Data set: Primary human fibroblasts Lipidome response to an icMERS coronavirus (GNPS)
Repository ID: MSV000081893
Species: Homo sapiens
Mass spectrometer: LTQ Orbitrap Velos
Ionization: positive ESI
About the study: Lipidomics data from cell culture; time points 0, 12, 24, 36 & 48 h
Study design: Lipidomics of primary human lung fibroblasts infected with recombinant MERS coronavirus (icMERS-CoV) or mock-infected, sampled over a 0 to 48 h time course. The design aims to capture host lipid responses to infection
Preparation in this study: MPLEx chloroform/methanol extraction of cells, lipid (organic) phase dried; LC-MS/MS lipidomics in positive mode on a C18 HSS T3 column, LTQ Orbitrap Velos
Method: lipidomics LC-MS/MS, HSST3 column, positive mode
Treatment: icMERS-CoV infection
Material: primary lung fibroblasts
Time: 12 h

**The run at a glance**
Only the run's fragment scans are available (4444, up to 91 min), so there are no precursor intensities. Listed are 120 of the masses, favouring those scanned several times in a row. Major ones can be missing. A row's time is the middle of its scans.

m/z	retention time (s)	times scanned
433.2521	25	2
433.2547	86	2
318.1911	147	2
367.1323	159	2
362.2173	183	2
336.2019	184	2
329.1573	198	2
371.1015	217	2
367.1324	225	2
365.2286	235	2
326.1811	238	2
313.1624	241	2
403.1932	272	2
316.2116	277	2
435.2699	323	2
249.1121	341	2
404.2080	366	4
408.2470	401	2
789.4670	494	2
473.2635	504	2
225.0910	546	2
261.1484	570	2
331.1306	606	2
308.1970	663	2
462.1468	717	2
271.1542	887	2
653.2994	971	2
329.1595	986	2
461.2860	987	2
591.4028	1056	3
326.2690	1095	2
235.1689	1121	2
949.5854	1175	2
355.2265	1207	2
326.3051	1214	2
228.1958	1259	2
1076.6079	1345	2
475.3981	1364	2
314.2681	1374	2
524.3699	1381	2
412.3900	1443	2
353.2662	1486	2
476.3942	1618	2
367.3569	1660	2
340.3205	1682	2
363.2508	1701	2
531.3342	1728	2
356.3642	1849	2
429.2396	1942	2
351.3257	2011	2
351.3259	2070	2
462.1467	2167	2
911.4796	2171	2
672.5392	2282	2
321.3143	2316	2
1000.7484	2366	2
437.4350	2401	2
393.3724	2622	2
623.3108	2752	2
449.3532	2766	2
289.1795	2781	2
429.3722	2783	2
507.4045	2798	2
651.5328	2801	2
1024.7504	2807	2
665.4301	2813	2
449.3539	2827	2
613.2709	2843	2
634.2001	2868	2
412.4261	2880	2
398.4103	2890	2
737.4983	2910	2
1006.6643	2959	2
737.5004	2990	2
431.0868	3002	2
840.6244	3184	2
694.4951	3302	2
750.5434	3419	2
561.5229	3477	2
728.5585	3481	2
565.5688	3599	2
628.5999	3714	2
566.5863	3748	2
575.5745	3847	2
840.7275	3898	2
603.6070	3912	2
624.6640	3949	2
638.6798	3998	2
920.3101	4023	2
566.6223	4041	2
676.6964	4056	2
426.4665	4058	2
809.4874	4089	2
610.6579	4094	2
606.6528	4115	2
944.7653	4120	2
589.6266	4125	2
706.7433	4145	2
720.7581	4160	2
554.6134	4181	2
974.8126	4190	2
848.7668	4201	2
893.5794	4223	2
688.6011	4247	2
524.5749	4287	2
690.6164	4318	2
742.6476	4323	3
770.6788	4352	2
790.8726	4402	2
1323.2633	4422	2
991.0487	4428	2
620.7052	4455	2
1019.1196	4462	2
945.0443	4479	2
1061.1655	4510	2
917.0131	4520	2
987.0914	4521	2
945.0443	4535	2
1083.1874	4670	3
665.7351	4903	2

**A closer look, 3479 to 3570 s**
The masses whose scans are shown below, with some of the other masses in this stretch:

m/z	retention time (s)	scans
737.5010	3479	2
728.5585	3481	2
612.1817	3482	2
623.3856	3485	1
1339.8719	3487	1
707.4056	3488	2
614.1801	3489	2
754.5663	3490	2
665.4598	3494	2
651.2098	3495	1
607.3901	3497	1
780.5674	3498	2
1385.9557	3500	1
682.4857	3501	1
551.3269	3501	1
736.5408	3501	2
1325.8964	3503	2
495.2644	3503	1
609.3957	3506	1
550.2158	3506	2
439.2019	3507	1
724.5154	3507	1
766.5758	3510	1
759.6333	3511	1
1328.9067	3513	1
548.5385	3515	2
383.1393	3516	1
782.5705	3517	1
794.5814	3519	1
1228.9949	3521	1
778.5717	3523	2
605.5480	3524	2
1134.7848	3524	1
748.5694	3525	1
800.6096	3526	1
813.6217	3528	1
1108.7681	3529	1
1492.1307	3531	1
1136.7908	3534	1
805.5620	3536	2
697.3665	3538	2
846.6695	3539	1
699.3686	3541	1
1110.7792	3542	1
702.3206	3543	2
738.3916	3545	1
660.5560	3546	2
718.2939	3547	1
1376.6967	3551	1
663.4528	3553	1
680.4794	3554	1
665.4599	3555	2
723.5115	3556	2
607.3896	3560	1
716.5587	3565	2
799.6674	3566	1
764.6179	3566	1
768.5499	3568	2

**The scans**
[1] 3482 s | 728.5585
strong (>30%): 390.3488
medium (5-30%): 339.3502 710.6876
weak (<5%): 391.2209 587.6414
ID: Likely formula C41H78NO7P ([M+H]+, ion C41H79NO7P+). Likely class: Glycerophospholipids. This scan alone may not settle the call.

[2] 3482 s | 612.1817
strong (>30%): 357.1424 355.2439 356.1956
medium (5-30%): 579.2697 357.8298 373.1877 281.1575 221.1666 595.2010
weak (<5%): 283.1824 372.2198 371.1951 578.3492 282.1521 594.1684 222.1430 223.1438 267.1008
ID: Ranked ion formulas (unconfirmed): C27H35NO13P+, score 0.30.

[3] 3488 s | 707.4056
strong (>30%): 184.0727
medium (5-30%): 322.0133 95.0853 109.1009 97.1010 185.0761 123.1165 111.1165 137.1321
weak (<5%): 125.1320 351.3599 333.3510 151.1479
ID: Low-mass fragments fit 137.1321 C10H17+, 123.1165 C9H15+, 111.1165 C8H15+, 109.1009 C8H13+, 97.1010 C7H13+, 95.0853 C7H11+.

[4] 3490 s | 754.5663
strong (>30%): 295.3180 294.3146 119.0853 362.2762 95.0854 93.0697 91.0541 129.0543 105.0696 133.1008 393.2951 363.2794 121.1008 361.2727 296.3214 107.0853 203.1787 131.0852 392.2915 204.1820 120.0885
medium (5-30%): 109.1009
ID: Low-mass fragments fit 133.1008 C10H13+, 131.0852 C10H11+, 121.1008 C9H13+, 119.0853 C9H11+, 109.1009 C8H13+, 107.0853 C8H11+, 105.0696 C8H9+, 95.0854 C7H11+, 93.0697 C7H9+, 91.0541 C7H7+. Commonly read as 91.0541 (benzyl or tropylium), though other structures fit.

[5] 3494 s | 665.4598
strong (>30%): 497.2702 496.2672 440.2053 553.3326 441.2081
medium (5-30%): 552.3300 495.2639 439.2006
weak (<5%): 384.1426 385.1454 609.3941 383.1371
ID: Ion formula probably C42H64O4P+. The selected precursor is its M+2 isotope peak.

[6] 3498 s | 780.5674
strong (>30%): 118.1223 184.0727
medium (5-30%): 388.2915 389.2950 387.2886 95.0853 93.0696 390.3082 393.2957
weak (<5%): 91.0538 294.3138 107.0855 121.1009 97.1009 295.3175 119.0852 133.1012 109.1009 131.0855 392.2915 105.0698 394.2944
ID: Low-mass fragments fit 118.1223 C6H16NO+, 95.0853 C7H11+, 93.0696 C7H9+.

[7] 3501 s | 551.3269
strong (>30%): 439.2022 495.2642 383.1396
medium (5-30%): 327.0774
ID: Tentatively bis(2,4-ditert-butylphenyl) phenyl phosphate, CC(C)(C)c1ccc(OP(=O)(Oc2ccccc2)Oc2ccc(C(C)(C)C)cc2C(C)(C)C)c(C(C)(C)C)c1 or a related isomer (C34H47O4P, [M+H]+). Likely class: Organic phosphoric acids and derivatives.
Peak assignments:
m/z 495.2642 C30H40O4P+ loss of C4H8
m/z 439.2022 C26H32O4P+
m/z 383.1396 C22H24O4P+
m/z 327.0774 C18H16O4P+
Chance of each structure for C34H47O4P [M+H]+:
bis(2,4-ditert-butylphenyl) phenyl phosphate, CC(C)(C)c1ccc(OP(=O)(Oc2ccccc2)Oc2ccc(C(C)(C)C)cc2C(C)(C)C)c(C(C)(C)C)c1, p=36%
other, p=64%

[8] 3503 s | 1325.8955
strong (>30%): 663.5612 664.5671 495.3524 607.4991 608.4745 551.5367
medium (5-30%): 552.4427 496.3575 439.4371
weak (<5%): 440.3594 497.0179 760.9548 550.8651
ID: Ion formula probably C84H127O8P2+. This ion alone may not settle the call. Much of the strong signal is not assigned to this ion.

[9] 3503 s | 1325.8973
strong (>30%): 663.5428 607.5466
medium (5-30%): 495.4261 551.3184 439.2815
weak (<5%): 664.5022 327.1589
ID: Ion formula probably C84H127O8P2+. This ion alone may not settle the call. Much of the strong signal is not assigned to this ion.

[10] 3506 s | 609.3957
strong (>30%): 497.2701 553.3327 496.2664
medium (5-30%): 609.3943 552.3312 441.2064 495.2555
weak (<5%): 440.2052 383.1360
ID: Ion formula probably C38H56O4P+. The selected precursor is its M+2 isotope peak.

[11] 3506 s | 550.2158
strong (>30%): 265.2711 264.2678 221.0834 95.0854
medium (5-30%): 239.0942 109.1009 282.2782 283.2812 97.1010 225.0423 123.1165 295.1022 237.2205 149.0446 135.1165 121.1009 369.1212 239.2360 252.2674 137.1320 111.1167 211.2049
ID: Reads as siloxane background ion. This scan alone may not settle the call.

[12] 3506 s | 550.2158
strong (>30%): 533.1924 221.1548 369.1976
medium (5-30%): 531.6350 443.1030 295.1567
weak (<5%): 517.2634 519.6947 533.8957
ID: Reads as siloxane background ion. This scan alone may not settle the call.

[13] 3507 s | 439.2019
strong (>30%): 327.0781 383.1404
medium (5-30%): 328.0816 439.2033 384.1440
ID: Likely formula C26H31O4P ([M+H]+, ion C26H32O4P+).
Peak assignments:
m/z 439.2033 C26H32O4P+ (precursor)
m/z 383.1404 C22H24O4P+ loss of C4H8
m/z 327.0781 C18H16O4P+

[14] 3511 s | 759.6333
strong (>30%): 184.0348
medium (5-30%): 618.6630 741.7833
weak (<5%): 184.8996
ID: Ion formula probably C43H88N2O6P+. This scan alone may not settle the call.

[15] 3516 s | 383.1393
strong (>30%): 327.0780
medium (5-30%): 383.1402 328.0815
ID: Likely formula C22H23O4P ([M+H]+, ion C22H24O4P+). This scan alone may not settle the call.
Peak assignments:
m/z 383.1402 C22H24O4P+ (precursor)
m/z 327.0780 C18H16O4P+ loss of C4H8
Chance of each structure for C22H23O4P [M+H]+:
(2-tert-butylphenyl) diphenyl phosphate, CC(C)(C)c1ccccc1OP(=O)(Oc1ccccc1)Oc1ccccc1, p=25%
(4-tert-butylphenyl) diphenyl phosphate, CC(C)(C)c1ccc(OP(=O)(Oc2ccccc2)Oc2ccccc2)cc1, p=18%
other, p=57%

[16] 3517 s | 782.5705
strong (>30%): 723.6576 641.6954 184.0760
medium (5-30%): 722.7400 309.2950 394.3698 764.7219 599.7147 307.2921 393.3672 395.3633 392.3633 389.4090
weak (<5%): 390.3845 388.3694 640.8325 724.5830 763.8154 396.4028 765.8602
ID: Ion formula probably C44H81NO8P+. Much of the strong signal is not assigned to this ion.

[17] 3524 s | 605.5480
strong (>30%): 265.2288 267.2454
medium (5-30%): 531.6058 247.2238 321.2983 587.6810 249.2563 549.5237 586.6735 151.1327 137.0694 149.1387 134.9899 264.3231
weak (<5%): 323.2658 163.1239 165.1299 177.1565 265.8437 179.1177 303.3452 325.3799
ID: The ion is C39H73O4+. This scan alone may not settle the call.

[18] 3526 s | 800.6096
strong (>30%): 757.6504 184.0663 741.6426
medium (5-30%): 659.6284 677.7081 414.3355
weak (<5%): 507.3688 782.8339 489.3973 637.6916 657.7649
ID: Ion formula probably C45H87NO8P+. This scan alone may not settle the call.

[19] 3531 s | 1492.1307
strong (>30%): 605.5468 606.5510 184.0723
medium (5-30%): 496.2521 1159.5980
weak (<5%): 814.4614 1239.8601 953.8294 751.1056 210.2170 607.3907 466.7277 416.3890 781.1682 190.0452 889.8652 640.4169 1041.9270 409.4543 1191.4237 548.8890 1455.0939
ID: Ion formula probably C82H161N2O16P2+. This ion alone may not settle the call. Much of the strong signal is not assigned to this ion.

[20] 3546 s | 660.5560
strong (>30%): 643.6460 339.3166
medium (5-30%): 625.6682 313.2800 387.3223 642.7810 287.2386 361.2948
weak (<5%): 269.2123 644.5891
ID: Ion formula probably C41H74NO5+. This scan alone may not settle the call. Much of the strong signal is not assigned to this ion.

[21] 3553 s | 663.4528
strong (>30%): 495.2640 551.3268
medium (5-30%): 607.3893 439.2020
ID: Likely Tris(2,4-di-tert-butylphenyl)phosphate, CC(C)(C)c1ccc(OP(=O)(Oc2ccc(C(C)(C)C)cc2C(C)(C)C)Oc2ccc(C(C)(C)C)cc2C(C)(C)C)c(C(C)(C)C)c1 or a close isomer (C42H63O4P, [M+H]+). Likely class: Organic phosphoric acids and derivatives.
Peak assignments:
m/z 607.3893 C38H56O4P+ loss of C4H8
m/z 551.3268 C34H48O4P+
m/z 495.2640 C30H40O4P+
m/z 439.2020 C26H32O4P+
Chance of each structure for C42H63O4P [M+H]+:
Tris(2,4-di-tert-butylphenyl)phosphate, CC(C)(C)c1ccc(OP(=O)(Oc2ccc(C(C)(C)C)cc2C(C)(C)C)Oc2ccc(C(C)(C)C)cc2C(C)(C)C)c(C(C)(C)C)c1, p=40%
tris(3,5-ditert-butylphenyl) phosphate, CC(C)(C)c1cc(OP(=O)(Oc2cc(C(C)(C)C)cc(C(C)(C)C)c2)Oc2cc(C(C)(C)C)cc(C(C)(C)C)c2)cc(C(C)(C)C)c1, p=4%
other, p=56%

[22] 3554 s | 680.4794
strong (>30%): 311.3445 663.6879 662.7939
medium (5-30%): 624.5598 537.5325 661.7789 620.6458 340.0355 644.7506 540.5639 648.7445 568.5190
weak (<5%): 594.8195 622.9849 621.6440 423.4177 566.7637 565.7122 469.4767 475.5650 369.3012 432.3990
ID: Ion formula probably C42H67NO4P+. This ion alone may not settle the call. Much of the strong signal is not assigned to this ion.

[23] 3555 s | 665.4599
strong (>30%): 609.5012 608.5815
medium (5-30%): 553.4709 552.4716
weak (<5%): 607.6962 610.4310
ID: Ion formula probably C42H64O4P+. The selected precursor is its M+2 isotope peak.

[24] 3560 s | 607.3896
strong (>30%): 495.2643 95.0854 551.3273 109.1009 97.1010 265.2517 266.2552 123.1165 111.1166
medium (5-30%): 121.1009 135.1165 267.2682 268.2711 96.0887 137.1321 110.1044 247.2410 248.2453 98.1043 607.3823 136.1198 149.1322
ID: Likely formula C38H55O4P ([M+H]+, ion C38H56O4P+).
Peak assignments:
m/z 607.3823 C38H56O4P+ (precursor)
m/z 551.3273 C34H48O4P+ loss of C4H8
m/z 495.2643 C30H40O4P+
m/z 267.2682 C18H35O+
m/z 265.2517 C18H33O+
m/z 247.2410 C18H31+
m/z 149.1322 C11H17+
m/z 137.1321 C10H17+
m/z 135.1165 C10H15+
m/z 123.1165 C9H15+
m/z 121.1009 C9H13+
m/z 111.1166 C8H15+
m/z 109.1009 C8H13+
m/z 97.1010 C7H13+
m/z 95.0854 C7H11+
Chance of each structure for C38H55O4P [M+H]+:
CC(C)(C)c1ccc(OP(=O)(Oc2ccc(C(C)(C)C)cc2C(C)(C)C)Oc2ccc(C(C)(C)C)cc2C(C)(C)C)cc1 (in silico), p=15%
(2-tert-butylphenyl) bis(2,4-ditert-butylphenyl) phosphate, CC(C)(C)c1ccc(OP(=O)(Oc2ccccc2C(C)(C)C)Oc2ccc(C(C)(C)C)cc2C(C)(C)C)c(C(C)(C)C)c1, p=6%
other, p=79%

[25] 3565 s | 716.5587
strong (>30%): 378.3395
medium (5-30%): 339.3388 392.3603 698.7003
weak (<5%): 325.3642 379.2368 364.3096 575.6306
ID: The ion is C40H79NO7P+. Likely class: Glycerophospholipids. This scan alone may not settle the call.

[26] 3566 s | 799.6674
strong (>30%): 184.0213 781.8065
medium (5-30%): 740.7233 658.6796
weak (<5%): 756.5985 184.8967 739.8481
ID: Ion formula probably C46H92N2O6P+. This scan alone may not settle the call. Much of the strong signal is not assigned to this ion.

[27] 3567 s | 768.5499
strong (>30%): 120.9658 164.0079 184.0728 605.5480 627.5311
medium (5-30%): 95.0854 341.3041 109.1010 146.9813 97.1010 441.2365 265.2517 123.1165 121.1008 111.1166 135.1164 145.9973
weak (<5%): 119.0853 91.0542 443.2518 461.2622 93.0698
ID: Mass differences fit C2H8NO4P to 627.5311. Low-mass fragments fit 135.1164 C10H15+, 123.1165 C9H15+, 121.1008 C9H13+, 111.1166 C8H15+, 109.1010 C8H13+, 97.1010 C7H13+, 95.0854 C7H11+.

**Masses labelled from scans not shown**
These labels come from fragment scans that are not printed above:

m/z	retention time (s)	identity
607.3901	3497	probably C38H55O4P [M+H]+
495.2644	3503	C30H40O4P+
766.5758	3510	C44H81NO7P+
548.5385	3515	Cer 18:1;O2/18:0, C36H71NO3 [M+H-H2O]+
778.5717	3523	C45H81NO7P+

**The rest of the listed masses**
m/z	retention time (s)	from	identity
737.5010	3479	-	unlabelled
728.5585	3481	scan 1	probably C41H78NO7P [M+H]+
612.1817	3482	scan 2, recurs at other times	unlabelled (perhaps background, or a peak's tail)
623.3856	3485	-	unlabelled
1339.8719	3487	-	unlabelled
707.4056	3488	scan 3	unlabelled
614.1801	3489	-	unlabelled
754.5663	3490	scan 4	unlabelled
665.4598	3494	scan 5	perhaps an isotope peak of C42H64O4P+
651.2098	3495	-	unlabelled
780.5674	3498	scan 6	unlabelled
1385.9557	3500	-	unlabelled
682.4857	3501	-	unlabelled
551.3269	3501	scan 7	tentatively bis(2,4-ditert-butylphenyl) phenyl phosphate or an isomer, C34H47O4P [M+H]+, usually a lab contaminant
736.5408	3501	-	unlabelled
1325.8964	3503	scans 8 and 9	tentatively C84H127O8P2+ (the spectrum may be mixed)
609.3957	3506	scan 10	perhaps an isotope peak of C38H56O4P+
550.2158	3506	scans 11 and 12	probably a siloxane background ion
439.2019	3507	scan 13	probably C26H31O4P [M+H]+
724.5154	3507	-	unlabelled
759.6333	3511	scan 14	tentatively C43H88N2O6P+
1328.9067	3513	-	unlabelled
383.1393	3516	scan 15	probably C22H23O4P [M+H]+
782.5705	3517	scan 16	tentatively C44H81NO8P+ (the spectrum may be mixed)
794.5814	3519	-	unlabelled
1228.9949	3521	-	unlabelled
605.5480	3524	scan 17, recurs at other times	probably C39H73O4+ (perhaps background, or a peak's tail)
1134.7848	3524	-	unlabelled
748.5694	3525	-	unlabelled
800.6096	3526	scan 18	tentatively C45H87NO8P+
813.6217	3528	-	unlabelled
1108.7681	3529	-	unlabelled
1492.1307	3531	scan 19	tentatively C82H161N2O16P2+ (the spectrum may be mixed)
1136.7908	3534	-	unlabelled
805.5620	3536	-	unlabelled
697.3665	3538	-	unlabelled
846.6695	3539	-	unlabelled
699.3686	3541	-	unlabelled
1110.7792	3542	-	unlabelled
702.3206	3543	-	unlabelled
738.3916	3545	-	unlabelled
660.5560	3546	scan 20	tentatively C41H74NO5+ (the spectrum may be mixed)
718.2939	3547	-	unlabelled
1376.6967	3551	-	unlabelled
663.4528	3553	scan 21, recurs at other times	likely Tris(2,4-di-tert-butylphenyl)phosphate or an isomer, C42H63O4P [M+H]+, usually a lab contaminant (perhaps background, or a peak's tail)
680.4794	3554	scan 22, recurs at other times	tentatively C42H67NO4P+ (the spectrum may be mixed) (perhaps background, or a peak's tail)
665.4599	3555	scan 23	perhaps an isotope peak of C42H64O4P+
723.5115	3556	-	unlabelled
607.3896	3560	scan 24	probably C38H55O4P [M+H]+
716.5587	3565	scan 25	probably C40H79NO7P+
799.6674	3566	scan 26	tentatively C46H92N2O6P+ (the spectrum may be mixed)
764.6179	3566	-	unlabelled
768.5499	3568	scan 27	unlabelled